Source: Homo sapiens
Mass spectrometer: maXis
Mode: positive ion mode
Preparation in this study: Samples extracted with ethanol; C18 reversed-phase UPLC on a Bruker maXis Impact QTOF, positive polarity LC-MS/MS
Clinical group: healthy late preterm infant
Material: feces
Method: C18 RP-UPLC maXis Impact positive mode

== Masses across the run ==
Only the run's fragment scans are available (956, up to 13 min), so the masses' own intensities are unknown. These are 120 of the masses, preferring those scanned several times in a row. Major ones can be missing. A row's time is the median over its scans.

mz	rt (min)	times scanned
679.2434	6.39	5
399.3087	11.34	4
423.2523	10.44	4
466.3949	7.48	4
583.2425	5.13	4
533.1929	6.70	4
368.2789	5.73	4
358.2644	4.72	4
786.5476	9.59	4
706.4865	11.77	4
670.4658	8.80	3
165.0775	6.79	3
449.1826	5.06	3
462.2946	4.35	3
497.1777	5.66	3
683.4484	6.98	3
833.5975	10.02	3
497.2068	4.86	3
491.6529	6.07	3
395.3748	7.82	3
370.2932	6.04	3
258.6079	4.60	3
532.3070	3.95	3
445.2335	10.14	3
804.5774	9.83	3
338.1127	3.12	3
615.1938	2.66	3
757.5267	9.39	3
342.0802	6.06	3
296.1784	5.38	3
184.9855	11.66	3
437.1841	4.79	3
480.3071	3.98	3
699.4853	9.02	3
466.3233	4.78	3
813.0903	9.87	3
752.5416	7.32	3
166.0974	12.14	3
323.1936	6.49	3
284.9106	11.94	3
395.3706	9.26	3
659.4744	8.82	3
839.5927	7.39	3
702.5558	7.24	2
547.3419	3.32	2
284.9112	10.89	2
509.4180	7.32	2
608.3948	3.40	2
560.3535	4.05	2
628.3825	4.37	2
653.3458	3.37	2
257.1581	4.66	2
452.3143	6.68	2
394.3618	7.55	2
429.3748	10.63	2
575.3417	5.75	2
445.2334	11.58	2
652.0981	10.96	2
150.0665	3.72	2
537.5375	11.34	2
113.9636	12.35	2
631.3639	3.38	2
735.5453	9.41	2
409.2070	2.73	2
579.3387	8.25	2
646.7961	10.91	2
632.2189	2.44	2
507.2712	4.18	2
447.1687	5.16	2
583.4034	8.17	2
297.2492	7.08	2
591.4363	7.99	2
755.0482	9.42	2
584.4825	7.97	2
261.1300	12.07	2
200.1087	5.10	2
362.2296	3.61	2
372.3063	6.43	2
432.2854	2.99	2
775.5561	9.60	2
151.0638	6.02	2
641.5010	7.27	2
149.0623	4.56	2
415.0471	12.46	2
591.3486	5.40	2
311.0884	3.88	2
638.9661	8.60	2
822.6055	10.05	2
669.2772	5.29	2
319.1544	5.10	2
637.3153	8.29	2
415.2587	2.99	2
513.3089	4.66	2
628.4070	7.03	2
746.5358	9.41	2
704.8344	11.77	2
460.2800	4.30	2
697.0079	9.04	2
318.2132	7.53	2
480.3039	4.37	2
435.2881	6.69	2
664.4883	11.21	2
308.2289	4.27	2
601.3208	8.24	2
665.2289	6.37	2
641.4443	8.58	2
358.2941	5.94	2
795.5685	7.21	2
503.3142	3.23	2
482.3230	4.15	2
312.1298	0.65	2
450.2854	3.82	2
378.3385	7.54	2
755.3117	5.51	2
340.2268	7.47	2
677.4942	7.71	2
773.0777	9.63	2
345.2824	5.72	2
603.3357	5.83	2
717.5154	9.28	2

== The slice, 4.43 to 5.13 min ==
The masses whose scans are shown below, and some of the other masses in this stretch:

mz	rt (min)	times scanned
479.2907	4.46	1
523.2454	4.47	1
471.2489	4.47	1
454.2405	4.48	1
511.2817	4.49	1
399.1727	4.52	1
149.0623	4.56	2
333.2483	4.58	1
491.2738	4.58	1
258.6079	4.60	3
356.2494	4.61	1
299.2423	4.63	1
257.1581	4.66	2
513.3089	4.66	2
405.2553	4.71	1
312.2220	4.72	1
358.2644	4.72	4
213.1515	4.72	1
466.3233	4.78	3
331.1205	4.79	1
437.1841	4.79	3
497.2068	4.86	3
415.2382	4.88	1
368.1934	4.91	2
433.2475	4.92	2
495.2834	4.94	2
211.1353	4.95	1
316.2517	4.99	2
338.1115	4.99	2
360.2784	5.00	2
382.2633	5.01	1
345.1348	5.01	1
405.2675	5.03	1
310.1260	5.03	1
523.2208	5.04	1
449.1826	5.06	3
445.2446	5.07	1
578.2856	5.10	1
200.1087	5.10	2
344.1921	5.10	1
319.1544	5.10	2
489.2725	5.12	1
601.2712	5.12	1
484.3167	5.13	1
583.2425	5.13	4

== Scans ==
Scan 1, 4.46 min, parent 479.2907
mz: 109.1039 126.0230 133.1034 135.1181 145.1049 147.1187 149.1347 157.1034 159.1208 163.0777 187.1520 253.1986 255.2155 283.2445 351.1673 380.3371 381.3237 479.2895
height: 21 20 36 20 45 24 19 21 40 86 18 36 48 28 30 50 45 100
Fragments with one fitting formula: 149.1347 C11H17+, 135.1181 C10H15+.

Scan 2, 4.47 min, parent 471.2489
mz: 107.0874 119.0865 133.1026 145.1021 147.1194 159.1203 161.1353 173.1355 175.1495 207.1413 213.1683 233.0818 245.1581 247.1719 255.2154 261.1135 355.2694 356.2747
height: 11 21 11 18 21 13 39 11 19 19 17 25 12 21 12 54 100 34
Fragments with one fitting formula: 107.0874 C8H11+.

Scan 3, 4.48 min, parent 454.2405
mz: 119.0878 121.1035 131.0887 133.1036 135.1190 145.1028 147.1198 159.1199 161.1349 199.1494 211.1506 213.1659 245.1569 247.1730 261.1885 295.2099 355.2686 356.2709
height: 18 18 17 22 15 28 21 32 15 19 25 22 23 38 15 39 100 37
Fragments with one fitting formula: 135.1190 C10H15+.

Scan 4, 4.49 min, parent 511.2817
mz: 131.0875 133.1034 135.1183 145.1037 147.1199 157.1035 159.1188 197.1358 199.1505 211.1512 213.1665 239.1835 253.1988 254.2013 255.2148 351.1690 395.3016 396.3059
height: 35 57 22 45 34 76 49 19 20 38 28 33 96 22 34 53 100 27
Fragments with one fitting formula: 135.1183 C10H15+. Tentative formulas, best first: C26H43N2O6S+, score 0.14.

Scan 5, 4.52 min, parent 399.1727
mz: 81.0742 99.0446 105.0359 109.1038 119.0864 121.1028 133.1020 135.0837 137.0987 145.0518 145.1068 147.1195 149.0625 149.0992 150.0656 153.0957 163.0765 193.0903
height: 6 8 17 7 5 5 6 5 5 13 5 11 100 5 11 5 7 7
Fragments with one fitting formula: 121.1028 C9H13+. Tentative formulas, best first: C22H24FN2O4+, score 0.17.

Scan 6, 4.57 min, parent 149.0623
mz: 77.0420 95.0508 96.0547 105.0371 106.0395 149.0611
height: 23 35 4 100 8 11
Tentative formulas, best first: C6H13O2S+, score 0.40.

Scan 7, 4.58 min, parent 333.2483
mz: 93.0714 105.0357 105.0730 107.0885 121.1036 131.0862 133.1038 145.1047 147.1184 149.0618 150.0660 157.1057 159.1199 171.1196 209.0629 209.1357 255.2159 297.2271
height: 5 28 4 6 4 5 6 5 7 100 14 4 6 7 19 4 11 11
Precursor loses 2 H2O to 297.2271. Fragments with one fitting formula: 93.0714 C7H9+. Tentative formulas, best first: C18H37O3S+, score 0.34.

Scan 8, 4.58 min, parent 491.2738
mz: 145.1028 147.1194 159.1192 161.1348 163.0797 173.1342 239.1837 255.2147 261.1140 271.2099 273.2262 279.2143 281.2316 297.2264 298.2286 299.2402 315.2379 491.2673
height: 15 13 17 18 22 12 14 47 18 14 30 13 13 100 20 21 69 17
Precursor loses C6H8O6 to 315.2379.

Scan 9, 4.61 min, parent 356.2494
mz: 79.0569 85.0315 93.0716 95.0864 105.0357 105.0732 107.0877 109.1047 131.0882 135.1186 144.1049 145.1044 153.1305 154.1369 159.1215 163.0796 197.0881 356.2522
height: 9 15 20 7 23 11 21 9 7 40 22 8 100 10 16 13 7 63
Fragments with one fitting formula: 135.1186 C10H15+, 107.0877 C8H11+, 95.0864 C7H11+, 93.0716 C7H9+.

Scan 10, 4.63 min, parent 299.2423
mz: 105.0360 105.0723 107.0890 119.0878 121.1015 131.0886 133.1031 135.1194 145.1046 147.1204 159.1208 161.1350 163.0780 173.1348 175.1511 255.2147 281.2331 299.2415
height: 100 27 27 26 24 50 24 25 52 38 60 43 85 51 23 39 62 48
Precursor loses H2O to 281.2331.

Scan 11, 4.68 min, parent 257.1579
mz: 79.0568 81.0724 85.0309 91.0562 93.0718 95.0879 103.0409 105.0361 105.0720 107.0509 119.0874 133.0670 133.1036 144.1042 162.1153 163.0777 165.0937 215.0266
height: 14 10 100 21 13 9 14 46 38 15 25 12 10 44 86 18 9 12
Fragments with one fitting formula: 93.0718 C7H9+.

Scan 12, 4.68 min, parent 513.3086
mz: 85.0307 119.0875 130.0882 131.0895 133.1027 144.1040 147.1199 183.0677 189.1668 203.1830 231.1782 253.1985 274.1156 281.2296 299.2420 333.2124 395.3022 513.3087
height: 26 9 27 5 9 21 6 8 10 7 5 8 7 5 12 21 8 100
Fragments with one fitting formula: 144.1040 C7H14NO2+, 130.0882 C6H12NO2+.

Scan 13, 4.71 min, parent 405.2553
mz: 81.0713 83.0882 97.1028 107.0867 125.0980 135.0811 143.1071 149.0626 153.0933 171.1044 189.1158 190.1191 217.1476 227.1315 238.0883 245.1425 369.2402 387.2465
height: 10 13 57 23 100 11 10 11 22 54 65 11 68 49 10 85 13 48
Precursor loses H2O to 387.2465. Fragments with one fitting formula: 125.0980 C8H13O+, 107.0867 C8H11+, 97.1028 C7H13+, 81.0713 C6H9+.

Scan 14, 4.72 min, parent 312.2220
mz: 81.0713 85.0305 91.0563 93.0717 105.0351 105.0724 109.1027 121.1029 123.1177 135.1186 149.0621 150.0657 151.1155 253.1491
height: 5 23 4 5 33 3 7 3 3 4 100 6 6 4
The ion is C17H30NO4+. Some main peaks are unassigned, so the spectrum may be mixed.

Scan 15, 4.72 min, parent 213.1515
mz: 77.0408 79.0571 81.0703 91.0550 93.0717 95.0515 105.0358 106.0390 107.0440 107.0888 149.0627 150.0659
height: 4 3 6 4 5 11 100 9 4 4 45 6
The ion is C12H21O3+. This scan alone may not settle the call. Some main peaks are unassigned, so the spectrum may be mixed.

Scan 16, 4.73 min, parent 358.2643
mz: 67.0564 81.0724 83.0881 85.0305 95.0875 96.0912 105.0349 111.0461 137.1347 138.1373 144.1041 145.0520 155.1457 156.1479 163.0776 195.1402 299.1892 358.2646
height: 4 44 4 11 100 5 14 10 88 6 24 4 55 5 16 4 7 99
Fragments with one fitting formula: 144.1041 C7H14NO2+, 137.1347 C10H17+, 111.0461 C6H7O2+, 95.0875 C7H11+, 85.0305 C4H5O2+.

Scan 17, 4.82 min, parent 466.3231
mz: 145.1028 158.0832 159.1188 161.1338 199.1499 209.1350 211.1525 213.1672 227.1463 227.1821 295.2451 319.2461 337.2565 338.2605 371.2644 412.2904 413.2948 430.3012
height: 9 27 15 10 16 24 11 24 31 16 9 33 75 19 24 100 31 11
Likely glycocholic acid, CC(CCC(=O)NCC(=O)O)C1CCC2C3C(O)CC4CC(O)CCC4(C)C3CC(O)C12C (C26H43NO6, [M+H]+). Likely class: Steroids and steroid derivatives.
Possible structures for C26H43NO6 [M+H]+ (probability):
- glycocholic acid, CC(CCC(=O)NCC(=O)O)C1CCC2C3C(O)CC4CC(O)CCC4(C)C3CC(O)C12C: 89%
- something else: 11%
Peak assignments:
- 430.3012: C26H40NO4+ (loss of 2 H2O)
- 412.2904: C26H38NO3+ (loss of 3 H2O)
- 227.1821: C17H23+
- 209.1350: C16H17+
- 199.1499: C15H19+
- 161.1338: C12H17+
- 159.1188: C12H15+
- 158.0832: C7H12NO3+
- 145.1028: C11H13+

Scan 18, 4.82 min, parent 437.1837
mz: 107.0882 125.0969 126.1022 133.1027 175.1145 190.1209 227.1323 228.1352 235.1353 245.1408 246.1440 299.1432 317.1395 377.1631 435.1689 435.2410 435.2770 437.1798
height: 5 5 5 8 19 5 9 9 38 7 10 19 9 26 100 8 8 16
Ion formula probably C20H30NaO9+. This scan alone may not settle the call. Some main peaks are unassigned, so the spectrum may be mixed.

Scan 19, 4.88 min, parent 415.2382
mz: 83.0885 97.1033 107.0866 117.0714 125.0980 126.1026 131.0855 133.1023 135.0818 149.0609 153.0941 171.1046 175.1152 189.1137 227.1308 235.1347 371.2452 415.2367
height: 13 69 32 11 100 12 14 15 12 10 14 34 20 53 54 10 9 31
Ion formula probably C21H35O8+. This scan alone may not settle the call.
Peak assignments:
- 415.2367: C21H35O8+ precursor
- 371.2452: C20H35O6+ (loss of CO2)
- 235.1347: C14H19O3+ (loss of C7H16O5)
- 227.1308: C12H19O4+ (loss of C9H16O4)
- 189.1137: C9H17O4+
- 149.0609: C9H9O2+
- 135.0818: C9H11O+
- 133.1023: C10H13+
- 131.0855: C10H11+
- 125.0980: C8H13O+
- 117.0714: C9H9+
- 107.0866: C8H11+

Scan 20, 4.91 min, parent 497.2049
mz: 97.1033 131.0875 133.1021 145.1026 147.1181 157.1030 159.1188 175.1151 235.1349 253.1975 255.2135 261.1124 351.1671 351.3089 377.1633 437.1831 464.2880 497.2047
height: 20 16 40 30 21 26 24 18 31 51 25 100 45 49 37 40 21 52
Ion formula probably C22H34NaO11+. This scan alone may not settle the call.
Peak assignments:
- 497.2047: C22H34NaO11+ precursor
- 377.1633: C20H25O7+
- 255.2135: C19H27+
- 253.1975: C19H25+
- 235.1349: C14H19O3+
- 159.1188: C12H15+
- 157.1030: C12H13+
- 147.1181: C11H15+
- 145.1026: C11H13+
- 133.1021: C10H13+
- 131.0875: C10H11+

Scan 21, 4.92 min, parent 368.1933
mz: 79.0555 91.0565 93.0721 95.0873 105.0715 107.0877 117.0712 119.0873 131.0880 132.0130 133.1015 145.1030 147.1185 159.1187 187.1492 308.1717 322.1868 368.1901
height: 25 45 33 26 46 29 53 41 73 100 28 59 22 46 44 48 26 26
Likely formula C19H29NO4S ([M+H]+, ion C19H30NO4S+). This scan alone may not settle the call.
Peak assignments:
- 368.1901: C19H30NO4S+ precursor
- 322.1868: C18H28NO2S+ (loss of CH2O2)
- 308.1717: C17H26NO2S+ (loss of C2H4O2)
- 187.1492: C14H19+ (loss of C5H11NO4S)
- 147.1185: C11H15+
- 133.1015: C10H13+
- 132.0130: C4H6NO2S+
- 131.0880: C7H15S+
- 117.0712: C9H9+
- 105.0715: C8H9+
- 95.0873: C7H11+
- 91.0565: C4H11S+
- 79.0555: C6H7+

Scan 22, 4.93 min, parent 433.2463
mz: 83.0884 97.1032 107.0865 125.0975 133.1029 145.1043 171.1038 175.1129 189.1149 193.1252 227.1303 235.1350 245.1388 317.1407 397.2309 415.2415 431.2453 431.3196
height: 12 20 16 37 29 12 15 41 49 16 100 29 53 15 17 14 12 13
Ion formula probably C21H37O9+.
Peak assignments:
- 317.1407: C18H21O5+
- 245.1388: C12H21O5+ (loss of C9H16O4)
- 235.1350: C14H19O3+
- 227.1303: C12H19O4+
- 175.1129: C12H15O+
- 171.1038: C9H15O3+
- 133.1029: C10H13+
- 125.0975: C8H13O+
- 107.0865: C8H11+
- 97.1032: C7H13+

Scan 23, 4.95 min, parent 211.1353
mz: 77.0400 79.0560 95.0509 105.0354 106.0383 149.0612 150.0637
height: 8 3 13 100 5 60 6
Ion formula probably C12H19O3+. This scan alone may not settle the call.
Peak assignments:
- 149.0612: C9H9O2+
- 105.0354: C7H5O+
- 95.0509: C6H7O+ (loss of C6H12O2)
- 77.0400: C6H5+ (loss of C6H14O3)

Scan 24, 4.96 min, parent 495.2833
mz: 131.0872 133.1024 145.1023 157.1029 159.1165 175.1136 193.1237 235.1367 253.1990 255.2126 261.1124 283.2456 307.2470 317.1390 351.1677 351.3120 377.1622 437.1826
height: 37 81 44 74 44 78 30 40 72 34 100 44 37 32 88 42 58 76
Ion formula probably C27H44O6P+.
Peak assignments:
- 283.2456: C21H31+
- 255.2126: C19H27+
- 193.1237: C12H17O2+
- 175.1136: C12H15O+
- 159.1165: C12H15+
- 157.1029: C12H13+
- 145.1023: C11H13+
- 133.1024: C10H13+
- 131.0872: C10H11+

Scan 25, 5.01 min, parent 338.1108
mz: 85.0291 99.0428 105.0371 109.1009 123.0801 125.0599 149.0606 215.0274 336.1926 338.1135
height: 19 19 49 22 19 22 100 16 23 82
[M+Na]+ of C18H18O5; best candidate, uncertain: Diethylene glycol dibenzoate, O=C(OCCOCCOC(=O)c1ccccc1)c1ccccc1. The selected precursor is its M+1 isotope peak.

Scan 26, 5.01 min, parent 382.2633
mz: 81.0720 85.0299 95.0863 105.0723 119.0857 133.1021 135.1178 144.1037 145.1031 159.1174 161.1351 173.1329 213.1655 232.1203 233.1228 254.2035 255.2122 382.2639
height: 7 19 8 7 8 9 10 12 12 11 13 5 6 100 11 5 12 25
Ion formula probably C21H36NO5+. This scan alone may not settle the call.
Peak assignments:
- 382.2639: C21H36NO5+ precursor
- 255.2122: C19H27+
- 232.1203: C10H18NO5+ (loss of C11H18)
- 173.1329: C13H17+
- 159.1174: C12H15+
- 145.1031: C11H13+
- 144.1037: C7H14NO2+
- 135.1178: C10H15+
- 133.1021: C10H13+
- 119.0857: C9H11+
- 95.0863: C7H11+
- 85.0299: C4H5O2+

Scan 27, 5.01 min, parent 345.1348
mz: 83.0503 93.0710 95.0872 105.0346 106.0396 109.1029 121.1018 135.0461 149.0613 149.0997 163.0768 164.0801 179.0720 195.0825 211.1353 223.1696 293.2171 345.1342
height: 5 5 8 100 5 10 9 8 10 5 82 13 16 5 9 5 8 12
Fragments with one fitting formula: 109.1029 C8H13+, 95.0872 C7H11+.

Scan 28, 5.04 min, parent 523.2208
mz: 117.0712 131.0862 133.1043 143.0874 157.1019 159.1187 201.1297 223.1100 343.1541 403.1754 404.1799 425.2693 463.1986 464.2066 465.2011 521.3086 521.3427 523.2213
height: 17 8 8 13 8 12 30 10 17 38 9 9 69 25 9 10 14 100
Ion formula probably C24H36NaO11+. This scan alone may not settle the call.
Peak assignments:
- 523.2213: C24H36NaO11+ precursor
- 343.1541: C18H24NaO5+ (loss of C6H12O6)
- 201.1297: C14H17O+
- 159.1187: C12H15+
- 157.1019: C12H13+
- 143.0874: C11H11+
- 131.0862: C10H11+
- 117.0712: C9H9+

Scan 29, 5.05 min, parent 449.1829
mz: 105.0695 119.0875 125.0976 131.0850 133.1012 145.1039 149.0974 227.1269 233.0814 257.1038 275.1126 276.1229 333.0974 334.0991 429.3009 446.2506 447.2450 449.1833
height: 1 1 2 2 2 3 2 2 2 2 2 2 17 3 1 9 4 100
Ion formula probably C21H30NaO9+.
Peak assignments:
- 449.1833: C21H30NaO9+ precursor
- 333.0974: C15H18NaO7+ (loss of C6H12O2)
- 257.1038: C12H17O6+ (loss of C9H13NaO3)
- 149.0974: C10H13O+
- 133.1012: C10H13+
- 125.0976: C8H13O+
- 119.0875: C9H11+

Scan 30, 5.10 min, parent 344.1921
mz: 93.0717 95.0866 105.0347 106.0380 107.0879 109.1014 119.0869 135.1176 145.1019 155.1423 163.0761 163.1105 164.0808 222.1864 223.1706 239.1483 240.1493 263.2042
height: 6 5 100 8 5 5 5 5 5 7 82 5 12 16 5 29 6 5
Fragments with one fitting formula: 135.1176 C10H15+, 93.0717 C7H9+.

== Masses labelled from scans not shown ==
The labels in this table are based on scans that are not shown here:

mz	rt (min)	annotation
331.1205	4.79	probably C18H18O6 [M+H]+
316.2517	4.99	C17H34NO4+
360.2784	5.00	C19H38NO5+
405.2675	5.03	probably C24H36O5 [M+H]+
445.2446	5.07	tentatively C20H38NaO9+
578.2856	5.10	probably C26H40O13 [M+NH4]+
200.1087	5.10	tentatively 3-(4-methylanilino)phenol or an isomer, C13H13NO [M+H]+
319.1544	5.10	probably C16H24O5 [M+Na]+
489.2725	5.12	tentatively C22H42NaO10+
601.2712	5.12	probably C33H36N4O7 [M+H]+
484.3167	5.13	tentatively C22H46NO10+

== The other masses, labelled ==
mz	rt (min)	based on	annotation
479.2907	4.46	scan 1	unknown
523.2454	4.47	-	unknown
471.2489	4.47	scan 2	unknown
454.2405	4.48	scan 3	unknown
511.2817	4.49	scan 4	unknown
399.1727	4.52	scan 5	unknown
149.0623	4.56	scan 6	unknown
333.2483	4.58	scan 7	unknown
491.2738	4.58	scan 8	unknown
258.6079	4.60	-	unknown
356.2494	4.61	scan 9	unknown
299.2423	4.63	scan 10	unknown
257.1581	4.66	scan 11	unknown
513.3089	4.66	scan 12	unknown
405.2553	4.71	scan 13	unknown
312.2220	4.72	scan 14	probably C17H30NO4+ (the spectrum may be mixed)
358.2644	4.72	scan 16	unknown
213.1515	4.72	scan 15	probably C12H21O3+ (the spectrum may be mixed)
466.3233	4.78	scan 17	likely glycocholic acid, C26H43NO6 [M+H]+
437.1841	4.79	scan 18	tentatively C20H30NaO9+ (the spectrum may be mixed)
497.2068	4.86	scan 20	tentatively C22H34NaO11+
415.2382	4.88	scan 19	tentatively C21H35O8+
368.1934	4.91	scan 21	probably C19H29NO4S [M+H]+
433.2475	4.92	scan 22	tentatively C21H37O9+
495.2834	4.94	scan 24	tentatively C27H44O6P+
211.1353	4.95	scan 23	tentatively C12H19O3+
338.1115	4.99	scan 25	perhaps an isotope peak of C18H18NaO5+
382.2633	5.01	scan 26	tentatively C21H36NO5+
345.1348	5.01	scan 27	unknown
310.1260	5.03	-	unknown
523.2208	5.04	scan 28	tentatively C24H36NaO11+
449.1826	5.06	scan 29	tentatively C21H30NaO9+
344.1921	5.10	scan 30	unknown
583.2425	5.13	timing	probably [M+Na]+ of the molecule that gives 578.2856 (C26H40O13)

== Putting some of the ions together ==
- At 5.10 min, 2 masses probably come from one molecule, C26H40O13: 578.2856 [M+NH4]+ and 583.2425 [M+Na]+.